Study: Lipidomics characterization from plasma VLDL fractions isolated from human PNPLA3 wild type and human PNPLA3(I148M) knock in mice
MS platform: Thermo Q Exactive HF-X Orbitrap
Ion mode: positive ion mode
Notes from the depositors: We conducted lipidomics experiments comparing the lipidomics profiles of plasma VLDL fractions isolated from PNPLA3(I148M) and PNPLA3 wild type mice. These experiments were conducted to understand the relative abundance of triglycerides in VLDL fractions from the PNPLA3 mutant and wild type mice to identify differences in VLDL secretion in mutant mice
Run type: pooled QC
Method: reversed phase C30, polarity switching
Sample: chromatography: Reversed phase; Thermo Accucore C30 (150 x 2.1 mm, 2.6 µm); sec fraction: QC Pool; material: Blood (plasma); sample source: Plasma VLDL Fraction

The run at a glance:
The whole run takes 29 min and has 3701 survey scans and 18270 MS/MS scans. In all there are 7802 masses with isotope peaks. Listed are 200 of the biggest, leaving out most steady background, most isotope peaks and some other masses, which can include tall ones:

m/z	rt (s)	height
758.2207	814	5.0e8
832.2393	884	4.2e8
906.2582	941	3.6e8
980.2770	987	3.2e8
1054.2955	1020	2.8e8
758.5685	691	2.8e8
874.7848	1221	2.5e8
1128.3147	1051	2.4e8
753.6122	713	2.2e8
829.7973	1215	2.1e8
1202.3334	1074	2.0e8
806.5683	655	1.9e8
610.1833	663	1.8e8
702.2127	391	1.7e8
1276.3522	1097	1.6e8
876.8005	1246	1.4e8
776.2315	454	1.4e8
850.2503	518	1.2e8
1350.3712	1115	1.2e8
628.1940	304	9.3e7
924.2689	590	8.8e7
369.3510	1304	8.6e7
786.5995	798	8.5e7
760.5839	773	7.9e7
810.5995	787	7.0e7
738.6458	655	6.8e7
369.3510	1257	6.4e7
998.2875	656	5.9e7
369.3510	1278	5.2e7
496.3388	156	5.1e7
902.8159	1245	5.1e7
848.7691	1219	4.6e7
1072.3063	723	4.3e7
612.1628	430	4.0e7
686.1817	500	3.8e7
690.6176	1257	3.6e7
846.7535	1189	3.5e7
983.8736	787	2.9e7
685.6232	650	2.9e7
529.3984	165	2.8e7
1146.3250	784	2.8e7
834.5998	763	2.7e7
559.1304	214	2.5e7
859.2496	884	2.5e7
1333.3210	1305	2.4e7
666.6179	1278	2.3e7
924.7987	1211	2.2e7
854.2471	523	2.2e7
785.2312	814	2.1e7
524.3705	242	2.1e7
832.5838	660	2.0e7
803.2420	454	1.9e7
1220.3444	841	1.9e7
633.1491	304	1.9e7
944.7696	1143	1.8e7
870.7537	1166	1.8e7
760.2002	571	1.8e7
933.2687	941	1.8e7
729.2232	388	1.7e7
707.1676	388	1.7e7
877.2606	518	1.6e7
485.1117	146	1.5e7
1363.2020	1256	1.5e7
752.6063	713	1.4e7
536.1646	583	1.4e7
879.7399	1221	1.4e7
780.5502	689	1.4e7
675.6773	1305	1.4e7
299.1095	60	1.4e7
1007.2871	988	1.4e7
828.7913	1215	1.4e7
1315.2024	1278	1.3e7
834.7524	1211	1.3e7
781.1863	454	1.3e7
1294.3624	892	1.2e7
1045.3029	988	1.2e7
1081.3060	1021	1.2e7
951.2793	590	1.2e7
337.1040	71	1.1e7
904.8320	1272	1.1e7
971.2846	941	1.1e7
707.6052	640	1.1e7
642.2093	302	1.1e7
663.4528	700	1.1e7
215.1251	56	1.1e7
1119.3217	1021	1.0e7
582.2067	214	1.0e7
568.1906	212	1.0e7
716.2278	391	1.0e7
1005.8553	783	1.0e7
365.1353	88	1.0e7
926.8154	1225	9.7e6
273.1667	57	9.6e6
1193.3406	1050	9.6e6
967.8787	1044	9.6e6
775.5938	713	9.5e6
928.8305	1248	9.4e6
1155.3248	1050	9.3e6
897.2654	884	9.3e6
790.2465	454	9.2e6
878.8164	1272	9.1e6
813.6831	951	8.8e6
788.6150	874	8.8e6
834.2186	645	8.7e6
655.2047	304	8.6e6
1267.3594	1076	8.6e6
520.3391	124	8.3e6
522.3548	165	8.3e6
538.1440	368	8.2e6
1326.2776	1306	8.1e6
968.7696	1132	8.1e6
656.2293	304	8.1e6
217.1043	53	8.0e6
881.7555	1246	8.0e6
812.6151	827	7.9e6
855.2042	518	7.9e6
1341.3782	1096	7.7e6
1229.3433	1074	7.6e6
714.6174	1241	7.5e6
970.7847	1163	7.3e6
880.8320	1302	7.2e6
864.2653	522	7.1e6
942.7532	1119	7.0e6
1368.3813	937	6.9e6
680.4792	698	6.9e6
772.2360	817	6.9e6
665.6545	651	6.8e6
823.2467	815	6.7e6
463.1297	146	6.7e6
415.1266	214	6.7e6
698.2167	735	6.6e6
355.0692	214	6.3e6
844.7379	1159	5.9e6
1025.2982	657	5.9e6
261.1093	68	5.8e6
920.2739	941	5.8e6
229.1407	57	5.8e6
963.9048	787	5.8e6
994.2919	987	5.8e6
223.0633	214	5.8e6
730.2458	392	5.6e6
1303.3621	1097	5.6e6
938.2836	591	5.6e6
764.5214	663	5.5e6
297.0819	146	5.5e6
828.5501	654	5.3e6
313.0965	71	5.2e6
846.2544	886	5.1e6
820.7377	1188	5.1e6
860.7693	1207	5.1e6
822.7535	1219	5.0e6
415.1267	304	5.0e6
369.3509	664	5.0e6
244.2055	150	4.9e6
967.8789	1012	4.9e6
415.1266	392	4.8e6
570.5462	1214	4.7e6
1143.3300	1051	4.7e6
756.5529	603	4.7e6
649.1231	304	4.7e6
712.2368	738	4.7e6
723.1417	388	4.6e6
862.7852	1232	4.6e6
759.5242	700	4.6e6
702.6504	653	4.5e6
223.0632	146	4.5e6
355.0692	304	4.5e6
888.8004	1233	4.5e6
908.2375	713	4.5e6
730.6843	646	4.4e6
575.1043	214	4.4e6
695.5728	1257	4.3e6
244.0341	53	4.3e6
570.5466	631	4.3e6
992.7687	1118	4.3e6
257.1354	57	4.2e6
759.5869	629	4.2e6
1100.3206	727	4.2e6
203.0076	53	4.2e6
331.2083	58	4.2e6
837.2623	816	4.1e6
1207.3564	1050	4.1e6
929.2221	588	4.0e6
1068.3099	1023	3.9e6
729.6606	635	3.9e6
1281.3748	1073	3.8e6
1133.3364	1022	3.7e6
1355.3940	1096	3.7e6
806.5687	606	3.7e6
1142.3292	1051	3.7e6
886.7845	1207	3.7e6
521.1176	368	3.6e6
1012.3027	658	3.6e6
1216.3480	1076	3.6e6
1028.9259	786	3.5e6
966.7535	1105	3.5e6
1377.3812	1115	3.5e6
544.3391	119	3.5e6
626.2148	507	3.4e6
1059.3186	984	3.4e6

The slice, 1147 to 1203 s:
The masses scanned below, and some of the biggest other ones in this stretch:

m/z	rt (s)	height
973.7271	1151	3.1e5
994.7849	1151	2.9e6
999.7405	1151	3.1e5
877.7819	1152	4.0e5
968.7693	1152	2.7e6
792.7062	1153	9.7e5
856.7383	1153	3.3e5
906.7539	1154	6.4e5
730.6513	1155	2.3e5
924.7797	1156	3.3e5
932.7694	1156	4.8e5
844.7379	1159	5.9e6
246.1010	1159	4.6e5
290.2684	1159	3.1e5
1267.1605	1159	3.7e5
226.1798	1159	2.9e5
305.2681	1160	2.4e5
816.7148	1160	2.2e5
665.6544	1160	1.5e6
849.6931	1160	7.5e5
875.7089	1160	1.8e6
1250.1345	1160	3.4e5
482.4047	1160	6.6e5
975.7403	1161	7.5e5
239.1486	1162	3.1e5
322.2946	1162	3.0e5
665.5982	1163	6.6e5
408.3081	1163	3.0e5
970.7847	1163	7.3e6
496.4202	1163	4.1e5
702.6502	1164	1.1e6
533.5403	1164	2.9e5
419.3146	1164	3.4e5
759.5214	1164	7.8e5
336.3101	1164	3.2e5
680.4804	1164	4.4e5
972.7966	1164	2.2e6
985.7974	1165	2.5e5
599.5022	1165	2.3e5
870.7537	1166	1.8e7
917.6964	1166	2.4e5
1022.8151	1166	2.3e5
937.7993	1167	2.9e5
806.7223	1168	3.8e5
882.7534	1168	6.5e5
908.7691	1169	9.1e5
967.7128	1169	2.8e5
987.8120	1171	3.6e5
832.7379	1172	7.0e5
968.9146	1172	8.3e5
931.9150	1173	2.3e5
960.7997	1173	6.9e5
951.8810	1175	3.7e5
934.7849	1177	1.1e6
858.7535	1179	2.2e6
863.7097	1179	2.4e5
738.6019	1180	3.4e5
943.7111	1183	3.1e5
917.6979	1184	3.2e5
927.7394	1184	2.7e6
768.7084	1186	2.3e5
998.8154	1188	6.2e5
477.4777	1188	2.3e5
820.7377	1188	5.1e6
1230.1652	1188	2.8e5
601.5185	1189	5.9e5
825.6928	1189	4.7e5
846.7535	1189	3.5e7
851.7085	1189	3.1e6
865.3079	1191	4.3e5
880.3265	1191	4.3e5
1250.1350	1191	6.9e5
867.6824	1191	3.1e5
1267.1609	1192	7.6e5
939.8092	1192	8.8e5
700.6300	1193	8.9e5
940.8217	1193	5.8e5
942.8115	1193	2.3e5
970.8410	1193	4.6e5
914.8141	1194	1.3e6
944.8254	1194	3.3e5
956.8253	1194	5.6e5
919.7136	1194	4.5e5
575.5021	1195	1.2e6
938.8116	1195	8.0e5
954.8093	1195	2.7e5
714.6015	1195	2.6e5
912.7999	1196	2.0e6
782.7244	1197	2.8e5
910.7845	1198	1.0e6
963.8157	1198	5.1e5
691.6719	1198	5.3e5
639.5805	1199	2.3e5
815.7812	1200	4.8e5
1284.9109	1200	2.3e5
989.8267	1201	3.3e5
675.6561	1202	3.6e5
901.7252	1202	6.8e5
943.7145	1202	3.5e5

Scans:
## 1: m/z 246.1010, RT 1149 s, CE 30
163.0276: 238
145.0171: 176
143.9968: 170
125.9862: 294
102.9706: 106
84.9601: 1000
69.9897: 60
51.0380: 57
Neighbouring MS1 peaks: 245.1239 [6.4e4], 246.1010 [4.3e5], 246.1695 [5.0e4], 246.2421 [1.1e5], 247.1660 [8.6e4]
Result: Probably not a sample metabolite as such: calcium adduct ion, CaC9H20NO4+. Estimated probability 0.85.

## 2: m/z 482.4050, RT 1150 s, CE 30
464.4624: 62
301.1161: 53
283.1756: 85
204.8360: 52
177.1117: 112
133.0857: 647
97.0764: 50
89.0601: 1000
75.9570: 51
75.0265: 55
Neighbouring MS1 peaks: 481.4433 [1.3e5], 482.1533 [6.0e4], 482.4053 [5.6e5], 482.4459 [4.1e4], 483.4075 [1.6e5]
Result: Ion C25H56NO7+, likely [M+NH4]+ of C25H52O7; structure open. Estimated probability 0.90.
Annotated peaks: 283.1756 C12H27O7+ loss of C13H29N
Candidates for C25H52O7 [M+NH4]+, with the chance of each: CCCCCCCCCCCCCOCCOCCOCCOCCOCCOCCO: 0.28 | CCCCCCCCCCCC(C)OCCOCCOCCOCCOCCOCCO (in silico): 0.06 | not listed: 0.66

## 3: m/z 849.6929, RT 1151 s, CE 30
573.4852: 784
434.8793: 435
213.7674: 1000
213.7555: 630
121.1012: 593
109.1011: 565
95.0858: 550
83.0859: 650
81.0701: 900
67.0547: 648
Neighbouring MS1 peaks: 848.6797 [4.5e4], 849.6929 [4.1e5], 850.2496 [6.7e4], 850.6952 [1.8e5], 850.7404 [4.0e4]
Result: The ion is C53H94NaO6+. Estimated probability 0.98. Likely class: Glycerolipids. This ion alone may not settle the call.
Annotated peaks: 67.0547 C5H7+ | 81.0701 C6H9+ | 83.0859 C6H11+ | 95.0858 C7H11+ | 109.1011 C8H13+ | 121.1012 C9H13+ | 573.4852 C35H66NaO4+

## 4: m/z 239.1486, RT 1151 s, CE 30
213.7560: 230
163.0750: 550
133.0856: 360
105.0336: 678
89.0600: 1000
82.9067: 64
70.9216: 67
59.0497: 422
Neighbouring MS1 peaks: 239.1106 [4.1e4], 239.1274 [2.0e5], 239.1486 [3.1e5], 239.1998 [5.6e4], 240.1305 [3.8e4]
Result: Tentatively pentaethylene glycol, OCCOCCOCCOCCOCCO or a related isomer (C10H22O6, [M+H]+). Estimated probability 0.62. The spectrum may be mixed.
Annotated peaks: 59.0497 C3H7O+ loss of C7H16O5 | 89.0600 C4H9O2+ loss of C6H14O4 | 105.0336 C7H5O+ | 133.0856 C6H13O3+ loss of C4H10O3
Candidates for C10H22O6 [M+H]+, with the chance of each: pentaethylene glycol, OCCOCCOCCOCCOCCO: 0.26 | not listed: 0.74

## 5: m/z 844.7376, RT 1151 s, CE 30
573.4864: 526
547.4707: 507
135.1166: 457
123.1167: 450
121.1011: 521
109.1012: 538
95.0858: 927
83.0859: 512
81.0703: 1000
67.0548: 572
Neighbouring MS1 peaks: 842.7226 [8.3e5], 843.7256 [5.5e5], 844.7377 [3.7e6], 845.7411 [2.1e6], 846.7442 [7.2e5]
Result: Level 3: TG 50:4 | C53H94O6 | [M+NH4]+.
Annotated peaks: 67.0548 C5H7+ | 81.0703 C6H9+ | 83.0859 C6H11+ | 95.0858 C7H11+ | 109.1012 C8H13+ | 121.1011 C9H13+ | 123.1167 C9H15+ | 135.1166 C10H15+

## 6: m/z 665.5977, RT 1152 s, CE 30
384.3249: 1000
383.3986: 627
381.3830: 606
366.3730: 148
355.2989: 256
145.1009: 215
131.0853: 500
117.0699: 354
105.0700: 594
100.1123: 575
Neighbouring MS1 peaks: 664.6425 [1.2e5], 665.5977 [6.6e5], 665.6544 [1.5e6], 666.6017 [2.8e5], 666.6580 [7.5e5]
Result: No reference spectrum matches. No formula scored well. Small ions: 145.1009 C11H13+, 131.0853 C10H11+, 117.0699 C9H9+, 105.0700 C8H9+, 100.1123 C6H14N+. The spectrum may be mixed.

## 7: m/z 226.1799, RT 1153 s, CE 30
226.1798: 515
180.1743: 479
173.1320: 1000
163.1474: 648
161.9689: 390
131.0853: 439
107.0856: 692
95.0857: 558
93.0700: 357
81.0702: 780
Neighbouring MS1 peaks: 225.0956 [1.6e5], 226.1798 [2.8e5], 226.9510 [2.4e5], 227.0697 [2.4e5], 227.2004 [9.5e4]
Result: The ion is C13H24NO2+. Estimated probability 0.99.
Annotated peaks: 81.0702 C6H9+ loss of C7H15NO2 | 93.0700 C7H9+ loss of C6H15NO2 | 95.0857 C7H11+ loss of C6H13NO2 | 107.0856 C8H11+ loss of C5H13NO2 | 131.0853 C10H11+ | 163.1474 C12H19+ loss of CH5NO2 | 173.1320 C13H17+ loss of 2 H2O + NH3 | 180.1743 C12H22N+ loss of CH2O2 | 226.1798 C13H24NO2+ precursor

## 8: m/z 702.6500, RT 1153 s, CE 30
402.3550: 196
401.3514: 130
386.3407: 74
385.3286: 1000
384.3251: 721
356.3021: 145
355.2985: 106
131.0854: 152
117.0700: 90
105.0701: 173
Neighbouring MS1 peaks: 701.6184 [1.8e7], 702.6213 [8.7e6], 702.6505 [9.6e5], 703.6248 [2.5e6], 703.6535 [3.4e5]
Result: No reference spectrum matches. No formula scored well. Small ions: 131.0854 C10H11+, 117.0700 C9H9+, 105.0701 C8H9+. The spectrum may be mixed.

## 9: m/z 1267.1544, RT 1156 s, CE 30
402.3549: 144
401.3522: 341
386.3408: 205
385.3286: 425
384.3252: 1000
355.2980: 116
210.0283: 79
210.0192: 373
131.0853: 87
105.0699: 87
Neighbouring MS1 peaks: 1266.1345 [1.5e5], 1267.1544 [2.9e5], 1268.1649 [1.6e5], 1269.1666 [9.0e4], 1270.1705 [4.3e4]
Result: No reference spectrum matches. No formula scored well. Small ions: 131.0853 C10H11+, 105.0699 C8H9+.

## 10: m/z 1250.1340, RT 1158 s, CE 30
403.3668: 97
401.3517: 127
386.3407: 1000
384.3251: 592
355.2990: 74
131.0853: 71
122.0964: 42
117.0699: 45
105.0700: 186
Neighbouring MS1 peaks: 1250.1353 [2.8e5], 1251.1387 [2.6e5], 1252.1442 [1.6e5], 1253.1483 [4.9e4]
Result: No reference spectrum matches. No formula scored well. Small ions: 131.0853 C10H11+, 105.0700 C8H9+.

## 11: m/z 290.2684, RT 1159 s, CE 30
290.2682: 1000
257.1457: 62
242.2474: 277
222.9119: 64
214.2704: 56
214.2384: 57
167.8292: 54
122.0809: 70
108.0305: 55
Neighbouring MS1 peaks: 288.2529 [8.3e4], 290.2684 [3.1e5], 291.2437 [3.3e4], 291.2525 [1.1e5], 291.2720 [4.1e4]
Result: Tentative composition C16H36NO3+.

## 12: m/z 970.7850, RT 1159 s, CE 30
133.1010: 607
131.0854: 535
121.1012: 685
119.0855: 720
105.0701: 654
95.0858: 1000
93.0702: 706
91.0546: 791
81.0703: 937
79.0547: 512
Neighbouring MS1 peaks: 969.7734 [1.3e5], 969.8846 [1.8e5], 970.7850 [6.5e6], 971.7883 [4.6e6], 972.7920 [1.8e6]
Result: Tentative composition C63H104NO6+.
Annotated peaks: 79.0547 C6H7+ | 81.0703 C6H9+ | 91.0546 C7H7+ | 93.0702 C7H9+ | 95.0858 C7H11+ | 105.0701 C8H9+ | 119.0855 C9H11+ | 121.1012 C9H13+ | 131.0854 C10H11+ | 133.1010 C10H13+

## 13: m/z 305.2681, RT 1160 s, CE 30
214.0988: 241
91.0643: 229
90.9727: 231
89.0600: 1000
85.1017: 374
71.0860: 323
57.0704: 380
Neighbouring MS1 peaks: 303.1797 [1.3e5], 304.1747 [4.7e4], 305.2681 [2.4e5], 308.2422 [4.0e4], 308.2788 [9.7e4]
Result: Tentatively 2-[2-(2-undecoxyethoxy)ethoxy]ethanol, CCCCCCCCCCCOCCOCCOCCO or a related isomer (C17H36O4, [M+H]+). Estimated probability 0.52. Likely class: Organooxygen compounds.
Annotated peaks: 57.0704 C4H9+ | 71.0860 C5H11+ | 85.1017 C6H13+
Candidates for C17H36O4 [M+H]+, with the chance of each: 2-[2-(2-undecoxyethoxy)ethoxy]ethanol, CCCCCCCCCCCOCCOCCOCCO: 0.34 | not listed: 0.66

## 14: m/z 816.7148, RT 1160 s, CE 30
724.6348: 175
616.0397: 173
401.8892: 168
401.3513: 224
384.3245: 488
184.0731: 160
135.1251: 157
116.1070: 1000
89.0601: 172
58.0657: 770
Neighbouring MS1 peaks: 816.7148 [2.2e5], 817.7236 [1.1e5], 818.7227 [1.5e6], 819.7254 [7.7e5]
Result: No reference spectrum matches. No formula scored well. Small ions: 116.1070 C6H14NO+, 89.0601 C4H9O2+, 58.0657 C3H8N+. Often a marker: 89.0601 (polyethylene glycol unit); isomers are possible.

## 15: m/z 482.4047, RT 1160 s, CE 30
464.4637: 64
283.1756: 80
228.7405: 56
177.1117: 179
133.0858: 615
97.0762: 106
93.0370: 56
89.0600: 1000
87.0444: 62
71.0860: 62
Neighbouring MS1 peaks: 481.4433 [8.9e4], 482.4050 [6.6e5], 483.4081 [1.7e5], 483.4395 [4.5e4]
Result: Ion C25H56NO7+, likely [M+NH4]+ of C25H52O7; structure open. Estimated probability 0.89. Likely class: Organooxygen compounds.
Annotated peaks: 71.0860 C5H11+ | 87.0444 C4H7O2+ | 283.1756 C12H27O7+ loss of C13H29N
Candidates for C25H52O7 [M+NH4]+, with the chance of each: CCCCCCCCCCCCCOCCOCCOCCOCCOCCOCCO: 0.21 | CCCCCCCCCCCC(C)OCCOCCOCCOCCOCCOCCO (in silico): 0.12 | CC(C)CCCCCCCCCCOCCOCCOCCOCCOCCOCCO: 0.03 | not listed: 0.64

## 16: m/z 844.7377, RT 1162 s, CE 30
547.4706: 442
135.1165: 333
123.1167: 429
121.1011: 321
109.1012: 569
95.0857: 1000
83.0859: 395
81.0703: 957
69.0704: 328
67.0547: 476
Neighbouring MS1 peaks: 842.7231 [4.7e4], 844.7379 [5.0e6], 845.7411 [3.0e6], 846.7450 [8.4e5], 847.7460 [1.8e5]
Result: Level 3: TG 50:4 | C53H94O6 | [M+NH4]+.
Annotated peaks: 67.0547 C5H7+ | 69.0704 C5H9+ | 81.0703 C6H9+ | 83.0859 C6H11+ | 95.0857 C7H11+ | 109.1012 C8H13+ | 121.1011 C9H13+ | 123.1167 C9H15+ | 135.1165 C10H15+

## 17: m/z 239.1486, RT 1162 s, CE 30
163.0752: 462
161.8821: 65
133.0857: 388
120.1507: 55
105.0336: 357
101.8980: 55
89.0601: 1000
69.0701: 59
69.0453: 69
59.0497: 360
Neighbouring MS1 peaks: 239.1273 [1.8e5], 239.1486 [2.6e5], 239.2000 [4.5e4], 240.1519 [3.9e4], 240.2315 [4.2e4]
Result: The ion is C10H23O6+. Possibly formed in the source. Estimated probability 0.97.
Annotated peaks: 59.0497 C3H7O+ loss of C7H16O5 | 69.0701 C5H9+ | 89.0601 C4H9O2+ loss of C6H14O4 | 105.0336 C7H5O+ | 133.0857 C6H13O3+ loss of C4H10O3

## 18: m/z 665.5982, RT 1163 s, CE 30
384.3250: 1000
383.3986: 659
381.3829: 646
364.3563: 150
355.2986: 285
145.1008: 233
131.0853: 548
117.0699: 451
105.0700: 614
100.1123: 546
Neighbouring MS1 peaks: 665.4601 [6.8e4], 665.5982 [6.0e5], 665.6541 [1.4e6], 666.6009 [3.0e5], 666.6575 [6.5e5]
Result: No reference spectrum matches. No formula scored well. Small ions: 131.0853 C10H11+, 117.0699 C9H9+, 105.0700 C8H9+, 100.1123 C6H14N+. The spectrum may be mixed.

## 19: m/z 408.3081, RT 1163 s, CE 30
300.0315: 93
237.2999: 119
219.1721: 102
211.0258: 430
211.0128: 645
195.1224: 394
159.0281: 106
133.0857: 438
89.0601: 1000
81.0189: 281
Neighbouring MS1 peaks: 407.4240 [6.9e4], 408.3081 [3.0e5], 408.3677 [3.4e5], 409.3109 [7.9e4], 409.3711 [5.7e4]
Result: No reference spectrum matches. No formula scored well. Small ions: 133.0857 C6H13O3+, 89.0601 C4H9O2+. Often a marker: 133.0857 (polyethylene glycol unit), 89.0601 (polyethylene glycol unit); isomers are possible. The spectrum may be mixed.

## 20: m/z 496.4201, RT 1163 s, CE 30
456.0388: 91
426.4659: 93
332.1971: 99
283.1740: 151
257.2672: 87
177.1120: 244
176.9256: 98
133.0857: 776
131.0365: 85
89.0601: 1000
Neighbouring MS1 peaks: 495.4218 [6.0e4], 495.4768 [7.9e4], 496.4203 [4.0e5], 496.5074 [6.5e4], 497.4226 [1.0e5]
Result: Tentative composition C26H58NO7+. This spectrum alone may not be enough to confirm it. Estimated probability 0.82.
Candidates for C26H54O7 [M+NH4]+, with the chance of each: 3,6,9,12,15,18-Hexaoxadotriacontan-1-ol, CCCCCCCCCCCCCCOCCOCCOCCOCCOCCOCCO: 0.27 | not listed: 0.73

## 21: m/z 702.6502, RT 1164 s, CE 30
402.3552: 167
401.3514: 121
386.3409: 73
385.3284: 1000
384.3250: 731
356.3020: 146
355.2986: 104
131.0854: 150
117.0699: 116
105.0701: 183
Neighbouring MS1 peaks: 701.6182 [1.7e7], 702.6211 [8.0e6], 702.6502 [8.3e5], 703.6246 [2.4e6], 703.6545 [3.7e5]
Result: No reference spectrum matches. No formula scored well. Small ions: 131.0854 C10H11+, 117.0699 C9H9+, 105.0701 C8H9+. The spectrum may be mixed.

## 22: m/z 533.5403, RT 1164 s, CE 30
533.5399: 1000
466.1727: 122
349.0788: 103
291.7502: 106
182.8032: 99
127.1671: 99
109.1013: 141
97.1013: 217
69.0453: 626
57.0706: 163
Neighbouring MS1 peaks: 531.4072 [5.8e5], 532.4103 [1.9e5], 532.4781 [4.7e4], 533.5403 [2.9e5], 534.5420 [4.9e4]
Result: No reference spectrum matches. Formula candidates: C35H69N2O+ 0.18. Small ions: 109.1013 C8H13+, 97.1013 C7H13+, 69.0453 C3H5N2+.

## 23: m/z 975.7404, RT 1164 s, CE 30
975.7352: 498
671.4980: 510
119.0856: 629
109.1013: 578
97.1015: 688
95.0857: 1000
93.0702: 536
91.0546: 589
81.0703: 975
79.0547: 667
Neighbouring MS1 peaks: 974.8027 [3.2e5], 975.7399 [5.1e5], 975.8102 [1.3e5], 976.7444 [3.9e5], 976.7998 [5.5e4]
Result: Tentative composition C63H100NaO6+.
Annotated peaks: 79.0547 C6H7+ | 81.0703 C6H9+ | 91.0546 C7H7+ | 93.0702 C7H9+ | 95.0857 C7H11+ | 97.1015 C7H13+ | 109.1013 C8H13+ | 119.0856 C9H11+ | 975.7352 C63H100NaO6+ precursor

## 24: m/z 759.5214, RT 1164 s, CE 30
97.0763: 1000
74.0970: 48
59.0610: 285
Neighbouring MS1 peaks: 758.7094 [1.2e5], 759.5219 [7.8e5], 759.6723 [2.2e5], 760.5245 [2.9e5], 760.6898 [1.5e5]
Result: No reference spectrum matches. Formula candidates: C36H75N2O14+ 0.09. Small ions: 97.0763 C5H9N2+.

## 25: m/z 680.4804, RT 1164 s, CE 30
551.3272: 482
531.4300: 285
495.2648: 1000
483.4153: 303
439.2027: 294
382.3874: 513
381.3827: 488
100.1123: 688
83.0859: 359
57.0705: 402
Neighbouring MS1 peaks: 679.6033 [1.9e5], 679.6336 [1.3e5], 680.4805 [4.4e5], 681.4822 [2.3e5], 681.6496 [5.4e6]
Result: Tentative composition C42H67NO4P+. This ion alone may not settle the call.

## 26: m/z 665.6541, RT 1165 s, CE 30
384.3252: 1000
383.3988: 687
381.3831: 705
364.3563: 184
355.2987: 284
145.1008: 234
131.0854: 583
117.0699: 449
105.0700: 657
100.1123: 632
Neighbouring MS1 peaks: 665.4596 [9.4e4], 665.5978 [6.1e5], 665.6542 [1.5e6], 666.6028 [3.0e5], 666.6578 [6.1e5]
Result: Ion C42H85N2O3+, likely [M+H]+ of C42H84N2O3; structure open. Estimated probability 0.78.
Annotated peaks: 100.1123 C6H14N+ | 105.0700 C8H9+ | 117.0699 C9H9+ | 131.0854 C10H11+ | 145.1008 C11H13+ | 383.3988 C24H51N2O+
Candidates for C42H84N2O3 [M+H]+, with the chance of each: CCCCCCCCCCCCCCCCCC(=O)NCCCCCCNC(=O)CCCCCCCCCCC(O)CCCCCC (in silico): 0.11 | not listed: 0.89

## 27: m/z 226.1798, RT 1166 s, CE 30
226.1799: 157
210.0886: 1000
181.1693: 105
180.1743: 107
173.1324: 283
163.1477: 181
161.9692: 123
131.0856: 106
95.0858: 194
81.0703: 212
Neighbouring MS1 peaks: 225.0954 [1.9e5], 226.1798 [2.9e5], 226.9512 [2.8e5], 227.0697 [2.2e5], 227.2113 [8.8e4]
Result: The ion is C13H24NO2+.

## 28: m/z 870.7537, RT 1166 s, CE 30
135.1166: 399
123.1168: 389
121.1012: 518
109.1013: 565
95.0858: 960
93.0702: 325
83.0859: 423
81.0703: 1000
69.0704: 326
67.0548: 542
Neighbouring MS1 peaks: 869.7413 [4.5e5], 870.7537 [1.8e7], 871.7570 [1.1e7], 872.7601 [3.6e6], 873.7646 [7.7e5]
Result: Lipid: TG 52:5 (C55H96O6, [M+NH4]+). Sum composition; the individual chains are not resolved.
Annotated peaks: 67.0548 C5H7+ | 69.0704 C5H9+ | 81.0703 C6H9+ | 83.0859 C6H11+ | 93.0702 C7H9+ | 95.0858 C7H11+ | 109.1013 C8H13+ | 121.1012 C9H13+ | 123.1168 C9H15+ | 135.1166 C10H15+

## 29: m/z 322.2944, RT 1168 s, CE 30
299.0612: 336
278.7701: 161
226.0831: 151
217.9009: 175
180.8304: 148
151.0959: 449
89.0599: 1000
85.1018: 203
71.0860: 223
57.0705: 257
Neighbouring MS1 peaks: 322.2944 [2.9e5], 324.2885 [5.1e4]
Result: Tentatively 2-[2-(2-undecoxyethoxy)ethoxy]ethanol, CCCCCCCCCCCOCCOCCOCCO or a related isomer (C17H36O4, [M+NH4]+). Estimated probability 0.52. Likely class: Organooxygen compounds.
Annotated peaks: 57.0705 C4H9+ | 71.0860 C5H11+ | 85.1018 C6H13+ | 151.0959 C6H15O4+ loss of C11H25N
Candidates for C17H36O4 [M+NH4]+, with the chance of each: 2-[2-(2-undecoxyethoxy)ethoxy]ethanol, CCCCCCCCCCCOCCOCCOCCO: 0.40 | not listed: 0.60

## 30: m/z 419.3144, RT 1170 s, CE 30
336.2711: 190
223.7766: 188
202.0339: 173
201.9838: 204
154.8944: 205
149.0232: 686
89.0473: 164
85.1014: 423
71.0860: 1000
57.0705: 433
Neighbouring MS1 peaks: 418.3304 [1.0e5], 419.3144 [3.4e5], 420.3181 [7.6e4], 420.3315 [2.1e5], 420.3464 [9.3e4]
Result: Ion C26H43O4+, likely [M+H]+ of C26H42O4; structure open. Estimated probability 0.94.
Annotated peaks: 57.0705 C4H9+ | 71.0860 C5H11+ | 85.1014 C6H13+ | 149.0232 C8H5O3+

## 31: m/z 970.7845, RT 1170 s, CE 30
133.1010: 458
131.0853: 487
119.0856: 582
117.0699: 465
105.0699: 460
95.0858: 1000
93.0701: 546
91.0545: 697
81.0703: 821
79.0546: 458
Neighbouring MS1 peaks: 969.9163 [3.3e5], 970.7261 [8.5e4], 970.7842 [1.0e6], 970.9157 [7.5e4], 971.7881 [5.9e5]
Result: Tentative composition C63H104NO6+.
Annotated peaks: 79.0546 C6H7+ | 81.0703 C6H9+ | 91.0545 C7H7+ | 93.0701 C7H9+ | 95.0858 C7H11+ | 105.0699 C8H9+ | 117.0699 C9H9+ | 119.0856 C9H11+ | 131.0853 C10H11+ | 133.1010 C10H13+

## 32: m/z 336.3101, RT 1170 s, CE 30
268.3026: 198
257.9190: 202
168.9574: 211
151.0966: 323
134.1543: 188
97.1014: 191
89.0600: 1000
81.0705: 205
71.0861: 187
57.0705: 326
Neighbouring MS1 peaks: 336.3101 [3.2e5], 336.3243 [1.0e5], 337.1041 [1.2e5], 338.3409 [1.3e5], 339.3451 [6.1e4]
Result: Tentatively Triethylene Glycol Monododecyl Ether, CCCCCCCCCCCCOCCOCCOCCO or a related isomer (C18H38O4, [M+NH4]+). Estimated probability 0.58. Likely class: Organooxygen compounds.
Annotated peaks: 57.0705 C4H9+ | 71.0861 C5H11+ | 81.0705 C6H9+ | 97.1014 C7H13+ | 151.0966 C6H15O4+ loss of C12H27N

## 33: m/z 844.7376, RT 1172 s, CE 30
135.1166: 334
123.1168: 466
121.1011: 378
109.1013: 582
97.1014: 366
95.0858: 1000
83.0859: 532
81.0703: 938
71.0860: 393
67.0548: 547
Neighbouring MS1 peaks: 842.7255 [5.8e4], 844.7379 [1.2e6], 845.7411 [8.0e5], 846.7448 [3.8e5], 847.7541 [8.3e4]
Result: Tentative composition C53H98NO6+.
Annotated peaks: 67.0548 C5H7+ | 71.0860 C5H11+ | 81.0703 C6H9+ | 83.0859 C6H11+ | 95.0858 C7H11+ | 97.1014 C7H13+ | 109.1013 C8H13+ | 121.1011 C9H13+ | 123.1168 C9H15+ | 135.1166 C10H15+

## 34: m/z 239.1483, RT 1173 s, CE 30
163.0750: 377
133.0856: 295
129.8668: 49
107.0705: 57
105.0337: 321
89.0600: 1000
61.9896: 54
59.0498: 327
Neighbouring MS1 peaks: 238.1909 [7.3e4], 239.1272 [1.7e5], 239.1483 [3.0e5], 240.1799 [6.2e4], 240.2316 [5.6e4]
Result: The ion is C10H23O6+. Possibly formed in the source. Estimated probability 0.97.
Annotated peaks: 59.0498 C3H7O+ loss of C7H16O5 | 89.0600 C4H9O2+ loss of C6H14O4 | 105.0337 C7H5O+ | 107.0705 C4H11O3+ loss of C6H12O3 | 133.0856 C6H13O3+ loss of C4H10O3

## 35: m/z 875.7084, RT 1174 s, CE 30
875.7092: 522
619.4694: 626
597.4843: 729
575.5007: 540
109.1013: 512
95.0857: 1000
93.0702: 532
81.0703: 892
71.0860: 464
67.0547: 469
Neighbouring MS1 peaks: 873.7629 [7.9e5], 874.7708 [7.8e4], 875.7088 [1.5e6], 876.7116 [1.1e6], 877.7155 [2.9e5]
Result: Appears at about the same time as scan 28, and the two masses fit one molecule, C55H96O6, as [M+NH4]+ there and [M+Na]+ here. The ion is then C55H96NaO6+.
Annotated peaks: 67.0547 C5H7+ | 71.0860 C5H11+ | 81.0703 C6H9+ | 93.0702 C7H9+ | 95.0857 C7H11+ | 109.1013 C8H13+ | 575.5007 C35H68NaO4+ | 597.4843 C37H66NaO4+ | 619.4694 C39H64NaO4+ | 875.7092 C55H96NaO6+ precursor

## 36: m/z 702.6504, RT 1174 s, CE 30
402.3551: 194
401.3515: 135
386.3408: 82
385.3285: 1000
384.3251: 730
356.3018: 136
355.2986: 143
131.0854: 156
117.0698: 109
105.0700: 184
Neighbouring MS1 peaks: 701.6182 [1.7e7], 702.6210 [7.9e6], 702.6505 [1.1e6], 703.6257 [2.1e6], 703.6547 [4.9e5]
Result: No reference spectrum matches. No formula scored well. Small ions: 131.0854 C10H11+, 117.0698 C9H9+, 105.0700 C8H9+. The spectrum may be mixed.

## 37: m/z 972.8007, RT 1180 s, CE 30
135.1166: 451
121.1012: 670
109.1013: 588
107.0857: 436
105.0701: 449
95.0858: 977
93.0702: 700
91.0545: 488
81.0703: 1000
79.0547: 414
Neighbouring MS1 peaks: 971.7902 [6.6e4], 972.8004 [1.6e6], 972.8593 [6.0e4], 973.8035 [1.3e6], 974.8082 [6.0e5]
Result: Tentative composition C63H106NO6+.
Annotated peaks: 79.0547 C6H7+ | 81.0703 C6H9+ | 91.0545 C7H7+ | 93.0702 C7H9+ | 95.0858 C7H11+ | 105.0701 C8H9+ | 107.0857 C8H11+ | 109.1013 C8H13+ | 121.1012 C9H13+ | 135.1166 C10H15+

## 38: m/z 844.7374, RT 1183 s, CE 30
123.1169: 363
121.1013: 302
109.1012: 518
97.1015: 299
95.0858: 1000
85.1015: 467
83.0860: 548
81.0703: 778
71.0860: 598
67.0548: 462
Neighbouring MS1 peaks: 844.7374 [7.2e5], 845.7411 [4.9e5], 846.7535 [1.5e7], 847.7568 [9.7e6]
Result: Ion C53H98NO6+, likely [M+NH4]+ of C53H94O6; structure open. Estimated probability 0.96. Likely class: Glycerolipids.
Annotated peaks: 67.0548 C5H7+ | 71.0860 C5H11+ | 81.0703 C6H9+ | 83.0860 C6H11+ | 85.1015 C6H13+ | 95.0858 C7H11+ | 97.1015 C7H13+ | 109.1012 C8H13+ | 121.1013 C9H13+ | 123.1169 C9H15+

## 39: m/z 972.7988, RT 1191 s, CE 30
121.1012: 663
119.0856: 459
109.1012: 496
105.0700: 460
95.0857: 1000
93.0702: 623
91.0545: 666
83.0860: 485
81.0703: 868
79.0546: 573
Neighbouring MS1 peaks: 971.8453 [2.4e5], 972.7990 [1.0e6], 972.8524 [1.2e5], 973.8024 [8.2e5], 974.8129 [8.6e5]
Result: The ion is C63H106NO6+. Estimated probability 1.00. Likely class: Glycerolipids.
Annotated peaks: 79.0546 C6H7+ | 81.0703 C6H9+ | 83.0860 C6H11+ | 91.0545 C7H7+ | 93.0702 C7H9+ | 95.0857 C7H11+ | 105.0700 C8H9+ | 109.1012 C8H13+ | 119.0856 C9H11+ | 121.1012 C9H13+

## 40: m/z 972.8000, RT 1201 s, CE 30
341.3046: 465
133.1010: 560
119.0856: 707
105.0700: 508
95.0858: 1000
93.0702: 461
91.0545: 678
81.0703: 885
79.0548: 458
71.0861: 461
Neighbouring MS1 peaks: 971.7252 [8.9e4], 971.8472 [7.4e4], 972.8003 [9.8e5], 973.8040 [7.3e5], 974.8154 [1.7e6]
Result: Tentative composition C63H106NO6+.
Annotated peaks: 71.0861 C5H11+ | 79.0548 C6H7+ | 81.0703 C6H9+ | 91.0545 C7H7+ | 93.0702 C7H9+ | 95.0858 C7H11+ | 105.0700 C8H9+ | 119.0856 C9H11+ | 133.1010 C10H13+ | 341.3046 C21H41O3+

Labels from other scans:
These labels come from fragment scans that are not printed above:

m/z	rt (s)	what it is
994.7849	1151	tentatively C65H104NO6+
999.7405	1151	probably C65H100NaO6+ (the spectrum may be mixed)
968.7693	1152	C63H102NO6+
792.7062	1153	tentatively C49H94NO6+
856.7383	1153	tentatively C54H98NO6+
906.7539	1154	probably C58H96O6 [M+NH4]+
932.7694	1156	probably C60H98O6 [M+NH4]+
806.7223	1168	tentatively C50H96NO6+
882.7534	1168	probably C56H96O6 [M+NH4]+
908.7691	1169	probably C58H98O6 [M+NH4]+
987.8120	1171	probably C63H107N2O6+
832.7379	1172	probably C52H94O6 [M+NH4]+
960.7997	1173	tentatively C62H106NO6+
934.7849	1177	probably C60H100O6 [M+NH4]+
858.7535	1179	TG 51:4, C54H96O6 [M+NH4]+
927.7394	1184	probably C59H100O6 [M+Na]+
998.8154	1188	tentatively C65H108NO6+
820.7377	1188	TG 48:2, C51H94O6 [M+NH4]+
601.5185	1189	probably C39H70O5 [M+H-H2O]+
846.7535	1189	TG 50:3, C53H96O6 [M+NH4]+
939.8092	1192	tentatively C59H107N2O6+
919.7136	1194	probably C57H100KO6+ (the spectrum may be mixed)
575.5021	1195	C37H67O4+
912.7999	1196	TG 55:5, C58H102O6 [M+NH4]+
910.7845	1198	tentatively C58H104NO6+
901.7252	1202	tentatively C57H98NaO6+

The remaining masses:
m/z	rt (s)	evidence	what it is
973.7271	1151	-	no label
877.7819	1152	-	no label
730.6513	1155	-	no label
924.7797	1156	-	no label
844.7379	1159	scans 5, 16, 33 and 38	TG 50:4, C53H94O6 [M+NH4]+
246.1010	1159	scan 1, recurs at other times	probably a calcium adduct ion (perhaps background, or a peak's tail)
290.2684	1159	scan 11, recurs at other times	tentatively C16H36NO3+ (perhaps background, or a peak's tail)
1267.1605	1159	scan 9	no label
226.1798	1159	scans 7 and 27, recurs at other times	C13H24NO2+ (perhaps background, or a peak's tail)
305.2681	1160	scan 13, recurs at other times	tentatively 2-[2-(2-undecoxyethoxy)ethoxy]ethanol or an isomer, C17H36O4 [M+H]+, usually a lab contaminant (perhaps background, or a peak's tail)
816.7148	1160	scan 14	no label
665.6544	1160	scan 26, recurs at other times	probably C42H84N2O3 [M+H]+ (perhaps background, or a peak's tail)
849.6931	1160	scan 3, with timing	probably [M+Na]+ of the molecule that gives 844.7379 (TG 50:4)
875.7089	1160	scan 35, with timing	probably [M+Na]+ of the molecule that gives 870.7537 (TG 52:5)
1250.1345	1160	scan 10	no label
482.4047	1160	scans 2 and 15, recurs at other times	probably C25H52O7 [M+NH4]+ (perhaps background, or a peak's tail)
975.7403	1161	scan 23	tentatively C63H100NaO6+
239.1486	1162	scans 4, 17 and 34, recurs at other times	tentatively pentaethylene glycol or an isomer, C10H22O6 [M+H]+ (the spectrum may be mixed), usually a lab contaminant (perhaps background, or a peak's tail)
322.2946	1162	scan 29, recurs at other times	tentatively 2-[2-(2-undecoxyethoxy)ethoxy]ethanol or an isomer, C17H36O4 [M+NH4]+, usually a lab contaminant (perhaps background, or a peak's tail)
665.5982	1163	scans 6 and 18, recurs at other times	no label (perhaps background, or a peak's tail)
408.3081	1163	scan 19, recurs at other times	no label (perhaps background, or a peak's tail)
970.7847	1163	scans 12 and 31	tentatively C63H104NO6+
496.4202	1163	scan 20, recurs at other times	tentatively C26H58NO7+ (perhaps background, or a peak's tail)
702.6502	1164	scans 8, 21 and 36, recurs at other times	no label (perhaps background, or a peak's tail)
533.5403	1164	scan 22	no label
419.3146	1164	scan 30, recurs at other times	probably C26H42O4 [M+H]+ (perhaps background, or a peak's tail)
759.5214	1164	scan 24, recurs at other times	no label (perhaps background, or a peak's tail)
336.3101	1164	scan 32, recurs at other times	tentatively Triethylene Glycol Monododecyl Ether or an isomer, C18H38O4 [M+NH4]+, usually a lab contaminant (perhaps background, or a peak's tail)
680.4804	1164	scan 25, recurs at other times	tentatively C42H67NO4P+ (perhaps background, or a peak's tail)
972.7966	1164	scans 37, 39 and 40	tentatively C63H106NO6+
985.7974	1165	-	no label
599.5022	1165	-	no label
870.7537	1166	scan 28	TG 52:5, C55H96O6 [M+NH4]+
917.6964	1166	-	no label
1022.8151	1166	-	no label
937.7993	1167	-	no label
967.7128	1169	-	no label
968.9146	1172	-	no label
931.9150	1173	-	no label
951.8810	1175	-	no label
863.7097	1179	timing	probably [M+Na]+ of the molecule that gives 858.7535 (TG 51:4)
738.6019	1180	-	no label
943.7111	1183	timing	probably [M+K]+ of the molecule that gives 927.7394 (C59H100O6)
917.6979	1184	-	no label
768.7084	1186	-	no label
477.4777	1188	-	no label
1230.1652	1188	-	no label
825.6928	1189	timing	probably [M+Na]+ of the molecule that gives 820.7377 (TG 48:2)
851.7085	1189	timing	probably [M+Na]+ of the molecule that gives 846.7535 (TG 50:3)
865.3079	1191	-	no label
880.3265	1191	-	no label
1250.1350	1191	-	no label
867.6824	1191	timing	probably [M+K]+ of the molecule that gives 846.7535 (TG 50:3)
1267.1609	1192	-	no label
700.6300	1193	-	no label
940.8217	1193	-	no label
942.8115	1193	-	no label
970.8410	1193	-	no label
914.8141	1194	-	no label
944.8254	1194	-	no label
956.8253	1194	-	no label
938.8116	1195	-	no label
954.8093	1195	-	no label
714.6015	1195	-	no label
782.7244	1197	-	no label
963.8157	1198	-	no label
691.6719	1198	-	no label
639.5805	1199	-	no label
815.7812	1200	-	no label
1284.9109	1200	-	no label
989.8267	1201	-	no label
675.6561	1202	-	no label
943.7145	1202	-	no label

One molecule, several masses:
- At 1159 s, 2 masses probably come from one molecule, TG 50:4 (C53H94O6): 844.7379 [M+NH4]+ and 849.6931 [M+Na]+.
- At 1166 s, 2 masses probably come from one molecule, TG 52:5 (C55H96O6): 870.7537 [M+NH4]+ and 875.7089 [M+Na]+.
- At 1179 s, 2 masses probably come from one molecule, TG 51:4 (C54H96O6): 858.7535 [M+NH4]+ and 863.7097 [M+Na]+.
- At 1184 s, 2 masses probably come from one molecule, C59H100O6: 927.7394 [M+Na]+ and 943.7111 [M+K]+.
- At 1188 s, 2 masses probably come from one molecule, TG 48:2 (C51H94O6): 820.7377 [M+NH4]+ and 825.6928 [M+Na]+.
- At 1189 s, 3 masses probably come from one molecule, TG 50:3 (C53H96O6): 846.7535 [M+NH4]+, 851.7085 [M+Na]+ and 867.6824 [M+K]+.